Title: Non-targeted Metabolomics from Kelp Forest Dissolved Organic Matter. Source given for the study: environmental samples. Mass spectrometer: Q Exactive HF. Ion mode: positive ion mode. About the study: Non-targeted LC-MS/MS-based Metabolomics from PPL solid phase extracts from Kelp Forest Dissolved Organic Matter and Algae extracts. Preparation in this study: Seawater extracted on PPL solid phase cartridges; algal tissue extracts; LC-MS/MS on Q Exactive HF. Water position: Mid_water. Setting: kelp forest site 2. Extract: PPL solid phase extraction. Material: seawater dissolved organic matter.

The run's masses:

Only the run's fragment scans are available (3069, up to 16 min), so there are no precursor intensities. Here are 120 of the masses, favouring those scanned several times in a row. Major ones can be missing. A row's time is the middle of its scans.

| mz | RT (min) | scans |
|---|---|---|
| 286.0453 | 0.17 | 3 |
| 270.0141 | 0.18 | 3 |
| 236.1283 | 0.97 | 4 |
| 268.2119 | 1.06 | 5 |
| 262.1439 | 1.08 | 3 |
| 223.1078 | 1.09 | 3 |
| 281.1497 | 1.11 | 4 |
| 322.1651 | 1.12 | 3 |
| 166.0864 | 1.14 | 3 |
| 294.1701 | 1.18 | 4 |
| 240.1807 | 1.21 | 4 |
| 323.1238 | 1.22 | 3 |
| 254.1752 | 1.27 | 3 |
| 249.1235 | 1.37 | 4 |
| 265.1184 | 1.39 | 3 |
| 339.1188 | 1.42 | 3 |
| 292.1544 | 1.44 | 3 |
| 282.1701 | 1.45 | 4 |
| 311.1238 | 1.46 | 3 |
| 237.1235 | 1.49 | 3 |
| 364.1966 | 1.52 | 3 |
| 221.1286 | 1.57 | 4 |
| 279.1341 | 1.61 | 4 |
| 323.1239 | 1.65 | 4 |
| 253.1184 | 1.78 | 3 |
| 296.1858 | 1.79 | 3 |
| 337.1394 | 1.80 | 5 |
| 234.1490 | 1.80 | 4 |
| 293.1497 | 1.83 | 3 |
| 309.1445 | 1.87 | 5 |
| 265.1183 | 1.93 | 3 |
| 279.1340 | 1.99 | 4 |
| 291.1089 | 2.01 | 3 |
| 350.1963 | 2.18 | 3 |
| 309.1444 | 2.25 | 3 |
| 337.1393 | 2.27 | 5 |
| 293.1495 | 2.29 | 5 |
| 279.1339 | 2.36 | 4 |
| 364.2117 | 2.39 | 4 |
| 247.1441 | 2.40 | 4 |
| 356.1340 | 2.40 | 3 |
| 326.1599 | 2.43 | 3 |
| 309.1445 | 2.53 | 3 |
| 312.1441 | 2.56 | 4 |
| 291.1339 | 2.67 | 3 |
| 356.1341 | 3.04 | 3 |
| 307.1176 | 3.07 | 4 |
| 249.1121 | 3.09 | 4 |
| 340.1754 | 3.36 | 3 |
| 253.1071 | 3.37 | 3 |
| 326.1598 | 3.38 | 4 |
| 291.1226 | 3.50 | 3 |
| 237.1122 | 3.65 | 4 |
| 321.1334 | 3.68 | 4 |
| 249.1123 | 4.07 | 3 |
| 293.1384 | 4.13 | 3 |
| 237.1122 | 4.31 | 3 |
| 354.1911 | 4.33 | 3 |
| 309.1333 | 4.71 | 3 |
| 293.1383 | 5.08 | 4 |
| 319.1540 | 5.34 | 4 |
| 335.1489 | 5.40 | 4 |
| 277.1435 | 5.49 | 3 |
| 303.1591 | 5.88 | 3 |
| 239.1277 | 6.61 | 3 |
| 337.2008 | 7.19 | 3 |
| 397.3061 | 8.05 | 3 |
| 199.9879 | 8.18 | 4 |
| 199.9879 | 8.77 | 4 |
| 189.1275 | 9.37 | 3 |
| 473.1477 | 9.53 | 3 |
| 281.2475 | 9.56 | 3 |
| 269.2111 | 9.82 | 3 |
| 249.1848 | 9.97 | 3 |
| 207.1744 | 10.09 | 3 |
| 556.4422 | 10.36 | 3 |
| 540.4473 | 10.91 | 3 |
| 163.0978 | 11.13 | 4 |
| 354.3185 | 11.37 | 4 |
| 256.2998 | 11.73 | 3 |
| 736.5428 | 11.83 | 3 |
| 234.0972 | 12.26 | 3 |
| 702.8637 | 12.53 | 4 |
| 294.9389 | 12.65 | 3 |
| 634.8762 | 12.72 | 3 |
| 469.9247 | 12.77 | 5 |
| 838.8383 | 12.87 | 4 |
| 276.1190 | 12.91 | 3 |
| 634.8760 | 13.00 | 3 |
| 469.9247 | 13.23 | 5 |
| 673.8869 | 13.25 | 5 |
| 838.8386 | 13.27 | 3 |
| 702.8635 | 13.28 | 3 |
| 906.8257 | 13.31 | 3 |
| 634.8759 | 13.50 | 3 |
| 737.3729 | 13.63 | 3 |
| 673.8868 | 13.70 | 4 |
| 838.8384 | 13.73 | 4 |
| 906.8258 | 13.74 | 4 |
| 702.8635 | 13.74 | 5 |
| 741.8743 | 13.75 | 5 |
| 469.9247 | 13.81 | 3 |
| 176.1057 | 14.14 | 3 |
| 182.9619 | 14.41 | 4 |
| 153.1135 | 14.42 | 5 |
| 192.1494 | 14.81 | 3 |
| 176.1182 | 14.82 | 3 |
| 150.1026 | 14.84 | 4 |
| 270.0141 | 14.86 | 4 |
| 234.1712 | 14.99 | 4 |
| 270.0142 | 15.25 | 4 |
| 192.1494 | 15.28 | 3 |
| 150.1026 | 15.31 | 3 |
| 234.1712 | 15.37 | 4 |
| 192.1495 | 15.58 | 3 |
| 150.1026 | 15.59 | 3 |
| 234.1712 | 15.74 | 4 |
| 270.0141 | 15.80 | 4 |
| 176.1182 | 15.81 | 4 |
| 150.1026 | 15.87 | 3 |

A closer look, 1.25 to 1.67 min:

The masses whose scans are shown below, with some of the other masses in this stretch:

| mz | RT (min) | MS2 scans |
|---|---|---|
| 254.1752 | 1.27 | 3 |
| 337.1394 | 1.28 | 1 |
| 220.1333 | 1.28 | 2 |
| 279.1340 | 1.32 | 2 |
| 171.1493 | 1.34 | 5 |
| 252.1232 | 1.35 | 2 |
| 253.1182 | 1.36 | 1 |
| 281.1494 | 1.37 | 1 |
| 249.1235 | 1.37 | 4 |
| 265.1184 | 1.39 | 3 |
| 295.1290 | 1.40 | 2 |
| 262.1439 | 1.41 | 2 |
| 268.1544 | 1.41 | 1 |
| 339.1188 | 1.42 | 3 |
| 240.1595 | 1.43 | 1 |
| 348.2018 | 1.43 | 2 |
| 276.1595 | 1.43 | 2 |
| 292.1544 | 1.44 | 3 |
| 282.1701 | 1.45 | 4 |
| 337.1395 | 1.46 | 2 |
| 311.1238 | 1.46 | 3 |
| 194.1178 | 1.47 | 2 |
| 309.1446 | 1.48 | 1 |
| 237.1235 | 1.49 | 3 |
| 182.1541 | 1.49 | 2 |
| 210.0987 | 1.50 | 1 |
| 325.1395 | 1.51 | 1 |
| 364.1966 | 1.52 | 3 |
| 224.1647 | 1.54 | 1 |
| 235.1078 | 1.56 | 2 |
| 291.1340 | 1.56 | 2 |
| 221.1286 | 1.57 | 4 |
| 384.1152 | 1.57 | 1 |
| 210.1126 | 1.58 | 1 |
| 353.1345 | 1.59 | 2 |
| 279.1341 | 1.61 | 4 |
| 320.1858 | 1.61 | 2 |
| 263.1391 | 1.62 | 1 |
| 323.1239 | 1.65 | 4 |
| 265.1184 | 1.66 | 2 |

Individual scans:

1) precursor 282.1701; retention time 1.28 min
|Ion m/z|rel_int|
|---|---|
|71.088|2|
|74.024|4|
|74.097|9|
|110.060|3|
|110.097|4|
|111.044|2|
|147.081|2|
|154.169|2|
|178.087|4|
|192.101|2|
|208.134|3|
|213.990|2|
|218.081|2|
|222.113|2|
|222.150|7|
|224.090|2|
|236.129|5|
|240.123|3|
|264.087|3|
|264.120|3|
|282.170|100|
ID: C15H24NO4+; most likely C15H23NO4 as [M+H]+. No structure assigned. Estimated probability 0.77.
Fragment ions: m/z 74.024 C2H4NO2+ | m/z 74.097 C4H12N+ | m/z 110.060 C6H8NO+ | m/z 110.097 C7H12N+ | m/z 111.044 C6H7O2+ | m/z 147.081 C10H11O+ | m/z 178.087 C10H12NO2+ | m/z 208.134 C12H18NO2+ loss of C3H6O2 | m/z 222.113 C12H16NO3+ loss of C3H8O | m/z 222.150 C13H20NO2+ loss of C2H4O2 | m/z 236.129 C13H18NO3+ loss of C2H6O | m/z 240.123 C12H18NO4+ loss of C3H6 | m/z 282.170 C15H24NO4+ precursor

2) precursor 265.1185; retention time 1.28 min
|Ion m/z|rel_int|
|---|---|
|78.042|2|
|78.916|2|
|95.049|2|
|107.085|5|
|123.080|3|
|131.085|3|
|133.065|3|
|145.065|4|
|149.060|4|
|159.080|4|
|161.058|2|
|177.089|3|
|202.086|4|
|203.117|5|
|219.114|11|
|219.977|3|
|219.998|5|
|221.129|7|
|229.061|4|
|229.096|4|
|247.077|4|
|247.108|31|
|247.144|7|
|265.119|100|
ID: C13H17N2O4+; most likely C13H16N2O4 as [M+H]+. No structure assigned. Estimated probability 0.72.
Fragment ions: m/z 95.049 C6H7O+ | m/z 107.085 C8H11+ | m/z 123.080 C8H11O+ | m/z 131.085 C10H11+ | m/z 133.065 C9H9O+ | m/z 145.065 C10H9O+ | m/z 149.060 C9H9O2+ | m/z 159.080 C11H11O+ | m/z 202.086 C12H12NO2+ loss of CH5NO2 | m/z 219.114 C12H15N2O2+ loss of CH2O2 | m/z 221.129 C12H17N2O2+ loss of CO2 | m/z 247.108 C13H15N2O3+ loss of H2O | m/z 265.119 C13H17N2O4+ precursor

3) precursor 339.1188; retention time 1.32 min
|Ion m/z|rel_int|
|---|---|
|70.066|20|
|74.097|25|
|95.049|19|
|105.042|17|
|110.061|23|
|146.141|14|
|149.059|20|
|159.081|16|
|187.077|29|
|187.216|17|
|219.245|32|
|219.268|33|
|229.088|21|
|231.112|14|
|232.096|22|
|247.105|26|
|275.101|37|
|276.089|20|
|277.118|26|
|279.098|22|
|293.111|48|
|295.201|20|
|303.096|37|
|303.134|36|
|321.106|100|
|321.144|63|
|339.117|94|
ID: Ion formula probably C15H19N2O7+. A better scan would help confirm this.

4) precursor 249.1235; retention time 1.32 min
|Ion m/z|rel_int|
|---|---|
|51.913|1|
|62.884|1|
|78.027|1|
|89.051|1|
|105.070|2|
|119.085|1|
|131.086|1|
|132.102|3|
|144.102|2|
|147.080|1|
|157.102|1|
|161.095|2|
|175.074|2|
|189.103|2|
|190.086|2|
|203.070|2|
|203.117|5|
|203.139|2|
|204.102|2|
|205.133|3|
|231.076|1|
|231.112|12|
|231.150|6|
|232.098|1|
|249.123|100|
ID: Ion formula C13H17N2O3+; adduct and structure open. A better scan would help confirm this.

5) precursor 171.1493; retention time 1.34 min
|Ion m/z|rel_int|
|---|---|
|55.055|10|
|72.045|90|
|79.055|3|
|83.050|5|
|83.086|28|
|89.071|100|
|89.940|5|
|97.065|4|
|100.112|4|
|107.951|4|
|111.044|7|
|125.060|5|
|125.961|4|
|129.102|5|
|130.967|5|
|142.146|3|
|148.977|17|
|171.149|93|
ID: C9H19N2O+; most likely C9H18N2O as [M+H]+. No structure assigned. Estimated probability 0.87.
Fragment ions: m/z 55.055 C4H7+ | m/z 72.045 C3H6NO+ loss of C6H13N | m/z 83.050 C5H7O+ loss of C4H12N2 | m/z 83.086 C6H11+ loss of C3H8N2O | m/z 89.071 C3H9N2O+ loss of C6H10 | m/z 129.102 C6H13N2O+ loss of C3H6 | m/z 171.149 C9H19N2O+ precursor
Chance of each structure for C9H18N2O [M+H]+: 14% 3-Cyclohexyl-1,1-dimethylurea, CN(C)C(=O)NC1CCCCC1 | 86% something else

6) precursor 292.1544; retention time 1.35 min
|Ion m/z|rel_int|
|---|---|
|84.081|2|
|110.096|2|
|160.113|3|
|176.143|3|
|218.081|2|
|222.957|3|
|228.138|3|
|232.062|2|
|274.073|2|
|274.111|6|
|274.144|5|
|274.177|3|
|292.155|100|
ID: Ion formula probably C16H22NO4+.

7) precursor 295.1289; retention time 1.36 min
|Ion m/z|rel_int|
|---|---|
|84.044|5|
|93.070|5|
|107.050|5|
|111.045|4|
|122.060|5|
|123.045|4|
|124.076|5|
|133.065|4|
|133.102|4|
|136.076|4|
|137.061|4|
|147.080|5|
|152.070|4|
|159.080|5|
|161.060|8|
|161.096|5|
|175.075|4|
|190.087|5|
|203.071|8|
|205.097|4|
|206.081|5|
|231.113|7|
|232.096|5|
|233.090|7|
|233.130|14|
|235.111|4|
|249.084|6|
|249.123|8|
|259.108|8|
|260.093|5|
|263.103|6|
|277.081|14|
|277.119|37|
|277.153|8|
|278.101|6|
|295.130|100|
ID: Ion formula C14H19N2O5+; adduct and structure open. Estimated probability 1.00.
Fragment ions: m/z 84.044 C4H6NO+ | m/z 93.070 C7H9+ | m/z 111.045 C6H7O2+ | m/z 122.060 C7H8NO+ | m/z 123.045 C7H7O2+ | m/z 124.076 C7H10NO+ | m/z 133.065 C9H9O+ | m/z 133.102 C10H13+ | m/z 136.076 C8H10NO+ | m/z 137.061 C8H9O2+ | m/z 147.080 C10H11O+ | m/z 159.080 C11H11O+ | m/z 161.060 C10H9O2+ | m/z 161.096 C11H13O+ | m/z 175.075 C11H11O2+ | m/z 190.087 C11H12NO2+ | m/z 203.071 C12H11O3+ loss of C2H8N2O2 | m/z 205.097 C11H13N2O2+ loss of C3H6O3 | m/z 231.113 C13H15N2O2+ loss of CH2O2 + H2O | m/z 233.130 C13H17N2O2+ loss of CH2O3 | m/z 249.123 C13H17N2O3+ loss of CH2O2 | m/z 259.108 C14H15N2O3+ loss of 2 H2O | m/z 260.093 C14H14NO4+ loss of H2O + NH3 | m/z 263.103 C13H15N2O4+ loss of CH4O | m/z 277.119 C14H17N2O4+ loss of H2O | m/z 295.130 C14H19N2O5+ precursor

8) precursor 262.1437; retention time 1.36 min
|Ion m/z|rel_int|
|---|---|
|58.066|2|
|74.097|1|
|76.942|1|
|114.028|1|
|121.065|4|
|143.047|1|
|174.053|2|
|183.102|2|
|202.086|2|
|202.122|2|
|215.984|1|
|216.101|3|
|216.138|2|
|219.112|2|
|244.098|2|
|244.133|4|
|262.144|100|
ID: Ion formula C15H20NO3+; adduct and structure open. Estimated probability 0.97.
Fragment ions: m/z 58.066 C3H8N+ | m/z 74.097 C4H12N+ | m/z 121.065 C8H9O+ | m/z 183.102 C10H15O3+ loss of C5H5N | m/z 202.086 C12H12NO2+ loss of C3H8O | m/z 202.122 C13H16NO+ loss of C2H4O2 | m/z 244.133 C15H18NO2+ loss of H2O | m/z 262.144 C15H20NO3+ precursor

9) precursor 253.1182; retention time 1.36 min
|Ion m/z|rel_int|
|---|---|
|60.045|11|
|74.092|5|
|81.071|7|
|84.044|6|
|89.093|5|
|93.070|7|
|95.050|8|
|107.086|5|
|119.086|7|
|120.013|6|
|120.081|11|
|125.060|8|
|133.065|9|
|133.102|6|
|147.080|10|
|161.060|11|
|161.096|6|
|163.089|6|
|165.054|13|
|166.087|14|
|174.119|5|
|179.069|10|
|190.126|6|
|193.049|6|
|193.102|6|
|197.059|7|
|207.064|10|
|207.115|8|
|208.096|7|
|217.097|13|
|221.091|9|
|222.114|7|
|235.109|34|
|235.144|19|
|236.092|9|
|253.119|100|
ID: C12H17N2O4+; most likely C12H16N2O4 as [M+H]+. No structure assigned. Estimated probability 0.75.
Fragment ions: m/z 60.045 C2H6NO+ | m/z 81.071 C6H9+ | m/z 84.044 C4H6NO+ | m/z 93.070 C7H9+ | m/z 95.050 C6H7O+ | m/z 107.086 C8H11+ | m/z 119.086 C9H11+ | m/z 120.081 C8H10N+ | m/z 125.060 C7H9O2+ | m/z 133.065 C9H9O+ | m/z 133.102 C10H13+ | m/z 147.080 C10H11O+ | m/z 161.060 C10H9O2+ loss of C2H8N2O2 | m/z 161.096 C11H13O+ loss of CH4N2O3 | m/z 165.054 C9H9O3+ loss of C3H8N2O | m/z 166.087 C9H12NO2+ loss of C3H5NO2 | m/z 217.097 C12H13N2O2+ loss of 2 H2O | m/z 235.109 C12H15N2O3+ loss of H2O | m/z 236.092 C12H14NO4+ loss of NH3 | m/z 253.119 C12H17N2O4+ precursor

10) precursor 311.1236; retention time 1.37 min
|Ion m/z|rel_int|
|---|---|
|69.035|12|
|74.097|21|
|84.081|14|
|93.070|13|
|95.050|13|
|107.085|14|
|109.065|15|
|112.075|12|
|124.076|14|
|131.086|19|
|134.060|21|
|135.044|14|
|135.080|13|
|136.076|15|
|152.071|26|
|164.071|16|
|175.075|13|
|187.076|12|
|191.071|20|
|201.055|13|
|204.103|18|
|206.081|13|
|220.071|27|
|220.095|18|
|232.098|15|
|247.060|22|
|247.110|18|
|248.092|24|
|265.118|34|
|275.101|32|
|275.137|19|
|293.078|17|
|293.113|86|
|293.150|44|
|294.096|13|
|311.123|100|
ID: Ion formula probably C14H19N2O6+. Estimated probability 0.84.
Fragment ions: m/z 69.035 C4H5O+ | m/z 74.097 C4H12N+ | m/z 84.081 C5H10N+ | m/z 93.070 C7H9+ | m/z 95.050 C6H7O+ | m/z 107.085 C8H11+ | m/z 109.065 C7H9O+ | m/z 112.075 C6H10NO+ | m/z 124.076 C7H10NO+ | m/z 131.086 C10H11+ | m/z 134.060 C8H8NO+ | m/z 135.044 C8H7O2+ | m/z 135.080 C9H11O+ | m/z 136.076 C8H10NO+ | m/z 152.071 C8H10NO2+ | m/z 164.071 C9H10NO2+ | m/z 175.075 C11H11O2+ | m/z 187.076 C12H11O2+ | m/z 191.071 C11H11O3+ | m/z 201.055 C12H9O3+ | m/z 204.103 C12H14NO2+ | m/z 206.081 C11H12NO3+ | m/z 232.098 C13H14NO3+ loss of CH5NO3 | m/z 247.060 C13H11O5+ | m/z 248.092 C13H14NO4+ loss of CH5NO2 | m/z 265.118 C13H17N2O4+ loss of CH2O2 | m/z 311.123 C14H19N2O6+ precursor

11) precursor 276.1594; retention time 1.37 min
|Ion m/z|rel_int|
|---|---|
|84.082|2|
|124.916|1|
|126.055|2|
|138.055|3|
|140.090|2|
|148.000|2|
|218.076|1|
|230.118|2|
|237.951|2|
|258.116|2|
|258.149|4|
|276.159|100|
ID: Ion formula C16H22NO3+; adduct and structure open. Estimated probability 0.96.
Fragment ions: m/z 84.082 C5H10N+ | m/z 126.055 C6H8NO2+ | m/z 138.055 C7H8NO2+ | m/z 230.118 C14H16NO2+ loss of C2H6O | m/z 258.149 C16H20NO2+ loss of H2O | m/z 276.159 C16H22NO3+ precursor

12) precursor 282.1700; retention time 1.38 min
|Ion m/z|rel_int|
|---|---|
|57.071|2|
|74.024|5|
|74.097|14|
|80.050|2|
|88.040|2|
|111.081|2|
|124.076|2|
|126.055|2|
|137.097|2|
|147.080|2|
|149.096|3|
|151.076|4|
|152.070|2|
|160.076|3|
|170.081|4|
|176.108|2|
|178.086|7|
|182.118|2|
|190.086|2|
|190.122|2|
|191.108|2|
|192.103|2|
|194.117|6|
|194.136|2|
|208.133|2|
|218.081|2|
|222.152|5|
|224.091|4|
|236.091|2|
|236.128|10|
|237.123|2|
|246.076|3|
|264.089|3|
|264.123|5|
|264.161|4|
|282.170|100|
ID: C15H24NO4+; most likely C15H23NO4 as [M+H]+. No structure assigned. Estimated probability 0.83.
Fragment ions: m/z 57.071 C4H9+ | m/z 74.024 C2H4NO2+ | m/z 74.097 C4H12N+ | m/z 80.050 C5H6N+ | m/z 88.040 C3H6NO2+ | m/z 111.081 C7H11O+ | m/z 124.076 C7H10NO+ | m/z 126.055 C6H8NO2+ | m/z 137.097 C9H13O+ | m/z 147.080 C10H11O+ | m/z 149.096 C10H13O+ | m/z 151.076 C9H11O2+ | m/z 152.070 C8H10NO2+ | m/z 170.081 C8H12NO3+ | m/z 176.108 C11H14NO+ | m/z 178.086 C10H12NO2+ | m/z 182.118 C10H16NO2+ | m/z 190.122 C12H16NO+ loss of C3H8O3 | m/z 191.108 C12H15O2+ loss of C3H9NO2 | m/z 192.103 C11H14NO2+ loss of C4H10O2 | m/z 208.133 C12H18NO2+ loss of C3H6O2 | m/z 264.161 C15H22NO3+ loss of H2O | m/z 282.170 C15H24NO4+ precursor

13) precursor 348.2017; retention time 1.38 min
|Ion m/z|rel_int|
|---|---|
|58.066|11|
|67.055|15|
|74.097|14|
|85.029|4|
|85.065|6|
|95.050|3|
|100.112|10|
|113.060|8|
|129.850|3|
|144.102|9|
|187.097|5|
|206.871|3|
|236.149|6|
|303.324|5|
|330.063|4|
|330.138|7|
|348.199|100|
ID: Small ions: 113.060 C6H9O2+, 100.112 C6H14N+, 95.050 C6H7O+, 85.065 C5H9O+, 85.029 C4H5O2+, 67.055 C5H7+.

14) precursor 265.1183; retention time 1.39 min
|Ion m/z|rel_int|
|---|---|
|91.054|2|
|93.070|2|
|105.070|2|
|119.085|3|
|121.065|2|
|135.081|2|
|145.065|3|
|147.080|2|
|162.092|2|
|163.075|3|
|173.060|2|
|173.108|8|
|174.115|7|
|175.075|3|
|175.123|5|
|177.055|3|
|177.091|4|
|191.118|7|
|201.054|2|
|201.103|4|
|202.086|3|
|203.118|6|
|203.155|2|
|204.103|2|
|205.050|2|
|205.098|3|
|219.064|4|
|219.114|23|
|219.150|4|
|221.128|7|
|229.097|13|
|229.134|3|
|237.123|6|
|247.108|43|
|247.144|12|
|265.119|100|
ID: Ion formula probably C13H17N2O4+. Estimated probability 0.75.
Fragment ions: m/z 91.054 C7H7+ | m/z 93.070 C7H9+ | m/z 105.070 C8H9+ | m/z 119.085 C9H11+ | m/z 121.065 C8H9O+ | m/z 135.081 C9H11O+ | m/z 145.065 C10H9O+ | m/z 147.080 C10H11O+ | m/z 162.092 C10H12NO+ | m/z 173.060 C11H9O2+ loss of C2H8N2O2 | m/z 173.108 C11H13N2+ loss of C2H4O4 | m/z 174.115 C11H14N2+• | m/z 175.075 C11H11O2+ loss of C2H6N2O2 | m/z 175.123 C11H15N2+ loss of C2H2O4 | m/z 177.055 C10H9O3+ loss of C3H8N2O | m/z 177.091 C11H13O2+ loss of C2H4N2O2 | m/z 191.118 C11H15N2O+ loss of C2H2O3 | m/z 201.103 C12H13N2O+ loss of CH2O2 + H2O | m/z 202.086 C12H12NO2+ loss of CH5NO2 | m/z 203.118 C12H15N2O+ loss of CH2O3 | m/z 204.103 C12H14NO2+ loss of CH3NO2 | m/z 205.050 C11H9O4+ loss of C2H8N2 | m/z 205.098 C11H13N2O2+ loss of C2H4O2 | m/z 219.114 C12H15N2O2+ loss of CH2O2 | m/z 229.097 C13H13N2O2+ loss of 2 H2O | m/z 237.123 C12H17N2O3+ loss of CO | m/z 247.108 C13H15N2O3+ loss of H2O | m/z 265.119 C13H17N2O4+ precursor

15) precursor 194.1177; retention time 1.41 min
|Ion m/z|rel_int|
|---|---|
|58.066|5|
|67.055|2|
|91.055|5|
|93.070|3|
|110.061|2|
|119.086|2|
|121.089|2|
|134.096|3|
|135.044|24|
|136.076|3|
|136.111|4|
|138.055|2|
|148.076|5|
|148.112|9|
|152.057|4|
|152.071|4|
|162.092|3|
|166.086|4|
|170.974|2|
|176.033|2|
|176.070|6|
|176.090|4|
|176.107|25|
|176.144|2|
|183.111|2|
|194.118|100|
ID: Ion formula C11H16NO2+; adduct and structure open. Estimated probability 1.00.
Fragment ions: m/z 58.066 C3H8N+ | m/z 67.055 C5H7+ | m/z 91.055 C7H7+ | m/z 93.070 C7H9+ | m/z 110.061 C6H8NO+ loss of C5H8O | m/z 119.086 C9H11+ loss of C2H5NO2 | m/z 134.096 C9H12N+ loss of C2H4O2 | m/z 135.044 C8H7O2+ loss of C3H9N | m/z 136.076 C8H10NO+ loss of C3H6O | m/z 138.055 C7H8NO2+ loss of C4H8 | m/z 148.076 C9H10NO+ loss of C2H6O | m/z 148.112 C10H14N+ loss of CH2O2 | m/z 152.071 C8H10NO2+ loss of C3H6 | m/z 162.092 C10H12NO+ loss of CH4O | m/z 166.086 C9H12NO2+ loss of C2H4 | m/z 176.107 C11H14NO+ loss of H2O | m/z 194.118 C11H16NO2+ precursor

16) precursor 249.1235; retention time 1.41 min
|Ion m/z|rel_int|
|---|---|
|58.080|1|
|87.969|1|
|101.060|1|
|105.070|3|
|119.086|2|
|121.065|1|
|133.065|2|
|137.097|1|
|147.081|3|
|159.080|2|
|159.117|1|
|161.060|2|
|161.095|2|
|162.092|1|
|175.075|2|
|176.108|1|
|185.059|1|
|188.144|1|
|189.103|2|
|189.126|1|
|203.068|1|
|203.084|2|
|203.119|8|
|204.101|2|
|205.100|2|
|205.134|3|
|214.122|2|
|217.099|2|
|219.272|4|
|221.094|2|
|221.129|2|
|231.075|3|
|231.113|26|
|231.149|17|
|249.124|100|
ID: Ion formula C13H17N2O3+; adduct and structure open. Estimated probability 1.00.
Fragment ions: m/z 105.070 C8H9+ | m/z 119.086 C9H11+ | m/z 121.065 C8H9O+ | m/z 133.065 C9H9O+ | m/z 137.097 C9H13O+ | m/z 147.081 C10H11O+ | m/z 159.080 C11H11O+ loss of C2H6N2O2 | m/z 159.117 C12H15+ loss of CH2N2O3 | m/z 161.060 C10H9O2+ loss of C3H8N2O | m/z 162.092 C10H12NO+ loss of C3H5NO2 | m/z 176.108 C11H14NO+ loss of C2H3NO2 | m/z 189.103 C11H13N2O+ loss of C2H4O2 | m/z 203.119 C12H15N2O+ loss of CH2O2 | m/z 205.134 C12H17N2O+ loss of CO2 | m/z 217.099 C12H13N2O2+ loss of CH4O | m/z 221.129 C12H17N2O2+ loss of CO | m/z 231.113 C13H15N2O2+ loss of H2O | m/z 249.124 C13H17N2O3+ precursor

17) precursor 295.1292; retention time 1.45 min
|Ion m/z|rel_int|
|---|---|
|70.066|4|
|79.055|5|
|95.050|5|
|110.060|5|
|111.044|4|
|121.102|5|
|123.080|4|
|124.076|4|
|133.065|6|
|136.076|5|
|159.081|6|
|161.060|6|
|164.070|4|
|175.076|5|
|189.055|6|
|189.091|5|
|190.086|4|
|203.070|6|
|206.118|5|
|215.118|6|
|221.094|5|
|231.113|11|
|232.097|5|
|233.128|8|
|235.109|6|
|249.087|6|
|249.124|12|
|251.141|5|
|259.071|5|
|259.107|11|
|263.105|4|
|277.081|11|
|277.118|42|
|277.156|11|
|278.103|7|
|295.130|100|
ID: Ion formula C14H19N2O5+; adduct and structure open. Estimated probability 1.00.
Fragment ions: m/z 70.066 C4H8N+ | m/z 79.055 C6H7+ | m/z 95.050 C6H7O+ | m/z 110.060 C6H8NO+ | m/z 111.044 C6H7O2+ | m/z 121.102 C9H13+ | m/z 123.080 C8H11O+ | m/z 124.076 C7H10NO+ | m/z 133.065 C9H9O+ | m/z 136.076 C8H10NO+ | m/z 159.081 C11H11O+ | m/z 161.060 C10H9O2+ | m/z 164.070 C9H10NO2+ | m/z 175.076 C11H11O2+ | m/z 189.055 C11H9O3+ | m/z 189.091 C12H13O2+ | m/z 190.086 C11H12NO2+ | m/z 206.118 C12H16NO2+ loss of C2H3NO3 | m/z 215.118 C13H15N2O+ loss of CH4O4 | m/z 221.094 C11H13N2O3+ loss of C3H6O2 | m/z 231.113 C13H15N2O2+ loss of CH2O2 + H2O | m/z 232.097 C13H14NO3+ loss of CH5NO2 | m/z 233.128 C13H17N2O2+ loss of CH2O3 | m/z 235.109 C12H15N2O3+ loss of C2H4O2 | m/z 249.087 C12H13N2O4+ loss of C2H6O | m/z 249.124 C13H17N2O3+ loss of CH2O2 | m/z 277.118 C14H17N2O4+ loss of H2O | m/z 278.103 C14H16NO5+ loss of NH3 | m/z 295.130 C14H19N2O5+ precursor

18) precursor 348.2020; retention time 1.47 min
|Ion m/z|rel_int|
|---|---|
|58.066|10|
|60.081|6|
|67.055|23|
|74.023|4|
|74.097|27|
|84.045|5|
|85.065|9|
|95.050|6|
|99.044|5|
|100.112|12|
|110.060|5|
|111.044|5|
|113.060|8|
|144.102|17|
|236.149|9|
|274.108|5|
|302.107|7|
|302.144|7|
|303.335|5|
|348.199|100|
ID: Small ions: 113.060 C6H9O2+, 111.044 C6H7O2+, 110.060 C6H8NO+, 100.112 C6H14N+, 99.044 C5H7O2+, 95.050 C6H7O+, 85.065 C5H9O+, 84.045 C4H6NO+, 67.055 C5H7+, 60.081 C3H10N+.

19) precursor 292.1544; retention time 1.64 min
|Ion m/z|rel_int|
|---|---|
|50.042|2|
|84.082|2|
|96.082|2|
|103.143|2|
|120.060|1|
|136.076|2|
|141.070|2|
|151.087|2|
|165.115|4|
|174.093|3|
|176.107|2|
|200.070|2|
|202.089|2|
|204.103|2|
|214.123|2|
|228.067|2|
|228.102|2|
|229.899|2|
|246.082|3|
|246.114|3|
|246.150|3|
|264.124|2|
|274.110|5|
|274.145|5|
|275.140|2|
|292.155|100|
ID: Ion formula C16H22NO4+; adduct and structure open. Estimated probability 0.93.
Fragment ions: m/z 84.082 C5H10N+ | m/z 96.082 C6H10N+ | m/z 136.076 C8H10NO+ | m/z 141.070 C11H9+ | m/z 165.115 C10H15NO+• | m/z 174.093 C11H12NO+ | m/z 176.107 C11H14NO+ | m/z 204.103 C12H14NO2+ loss of C4H8O2 | m/z 214.123 C14H16NO+ loss of C2H6O3 | m/z 228.102 C14H14NO2+ | m/z 246.114 C14H16NO3+ loss of C2H6O | m/z 246.150 C15H20NO2+ loss of CH2O2 | m/z 264.124 C14H18NO4+ loss of C2H4 | m/z 274.145 C16H20NO3+ loss of H2O | m/z 292.155 C16H22NO4+ precursor

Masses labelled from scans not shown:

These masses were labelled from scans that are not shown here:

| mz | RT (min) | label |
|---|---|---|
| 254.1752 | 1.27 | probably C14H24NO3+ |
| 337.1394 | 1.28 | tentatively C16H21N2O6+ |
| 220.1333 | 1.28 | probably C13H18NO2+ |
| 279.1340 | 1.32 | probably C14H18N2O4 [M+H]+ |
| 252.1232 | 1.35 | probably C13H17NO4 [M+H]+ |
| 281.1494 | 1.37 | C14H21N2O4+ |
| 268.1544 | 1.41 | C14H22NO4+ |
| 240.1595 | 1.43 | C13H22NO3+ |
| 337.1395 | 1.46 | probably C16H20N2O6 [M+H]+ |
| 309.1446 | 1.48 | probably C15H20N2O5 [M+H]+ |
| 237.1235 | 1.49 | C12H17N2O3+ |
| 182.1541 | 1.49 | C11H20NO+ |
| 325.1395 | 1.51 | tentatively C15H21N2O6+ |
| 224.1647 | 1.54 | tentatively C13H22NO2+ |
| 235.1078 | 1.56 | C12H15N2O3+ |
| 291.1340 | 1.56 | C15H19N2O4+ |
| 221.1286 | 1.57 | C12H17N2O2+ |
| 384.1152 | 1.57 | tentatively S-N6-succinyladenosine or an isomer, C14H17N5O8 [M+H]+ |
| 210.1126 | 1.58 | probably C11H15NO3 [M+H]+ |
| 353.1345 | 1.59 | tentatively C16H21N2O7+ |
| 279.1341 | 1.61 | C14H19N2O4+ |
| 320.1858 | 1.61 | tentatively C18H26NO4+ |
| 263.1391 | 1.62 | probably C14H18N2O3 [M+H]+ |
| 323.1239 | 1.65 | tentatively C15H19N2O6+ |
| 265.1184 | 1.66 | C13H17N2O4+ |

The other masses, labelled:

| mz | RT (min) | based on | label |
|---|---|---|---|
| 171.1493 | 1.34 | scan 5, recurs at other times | probably C9H18N2O [M+H]+ (perhaps background, or a peak's tail) |
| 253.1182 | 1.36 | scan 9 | probably C12H16N2O4 [M+H]+ |
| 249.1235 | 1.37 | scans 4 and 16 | probably C13H17N2O3+ |
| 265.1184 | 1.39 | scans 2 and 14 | probably C13H16N2O4 [M+H]+ |
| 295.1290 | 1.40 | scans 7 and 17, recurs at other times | C14H19N2O5+ (perhaps background, or a peak's tail) |
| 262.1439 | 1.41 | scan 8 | C15H20NO3+ |
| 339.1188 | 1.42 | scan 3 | tentatively C15H19N2O7+ |
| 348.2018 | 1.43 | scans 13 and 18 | unassigned |
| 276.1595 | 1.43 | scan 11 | C16H22NO3+ |
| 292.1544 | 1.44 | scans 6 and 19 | tentatively C16H22NO4+ |
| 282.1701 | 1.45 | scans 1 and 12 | probably C15H23NO4 [M+H]+ |
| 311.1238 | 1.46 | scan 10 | tentatively C14H19N2O6+ |
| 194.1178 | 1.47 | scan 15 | C11H16NO2+ |
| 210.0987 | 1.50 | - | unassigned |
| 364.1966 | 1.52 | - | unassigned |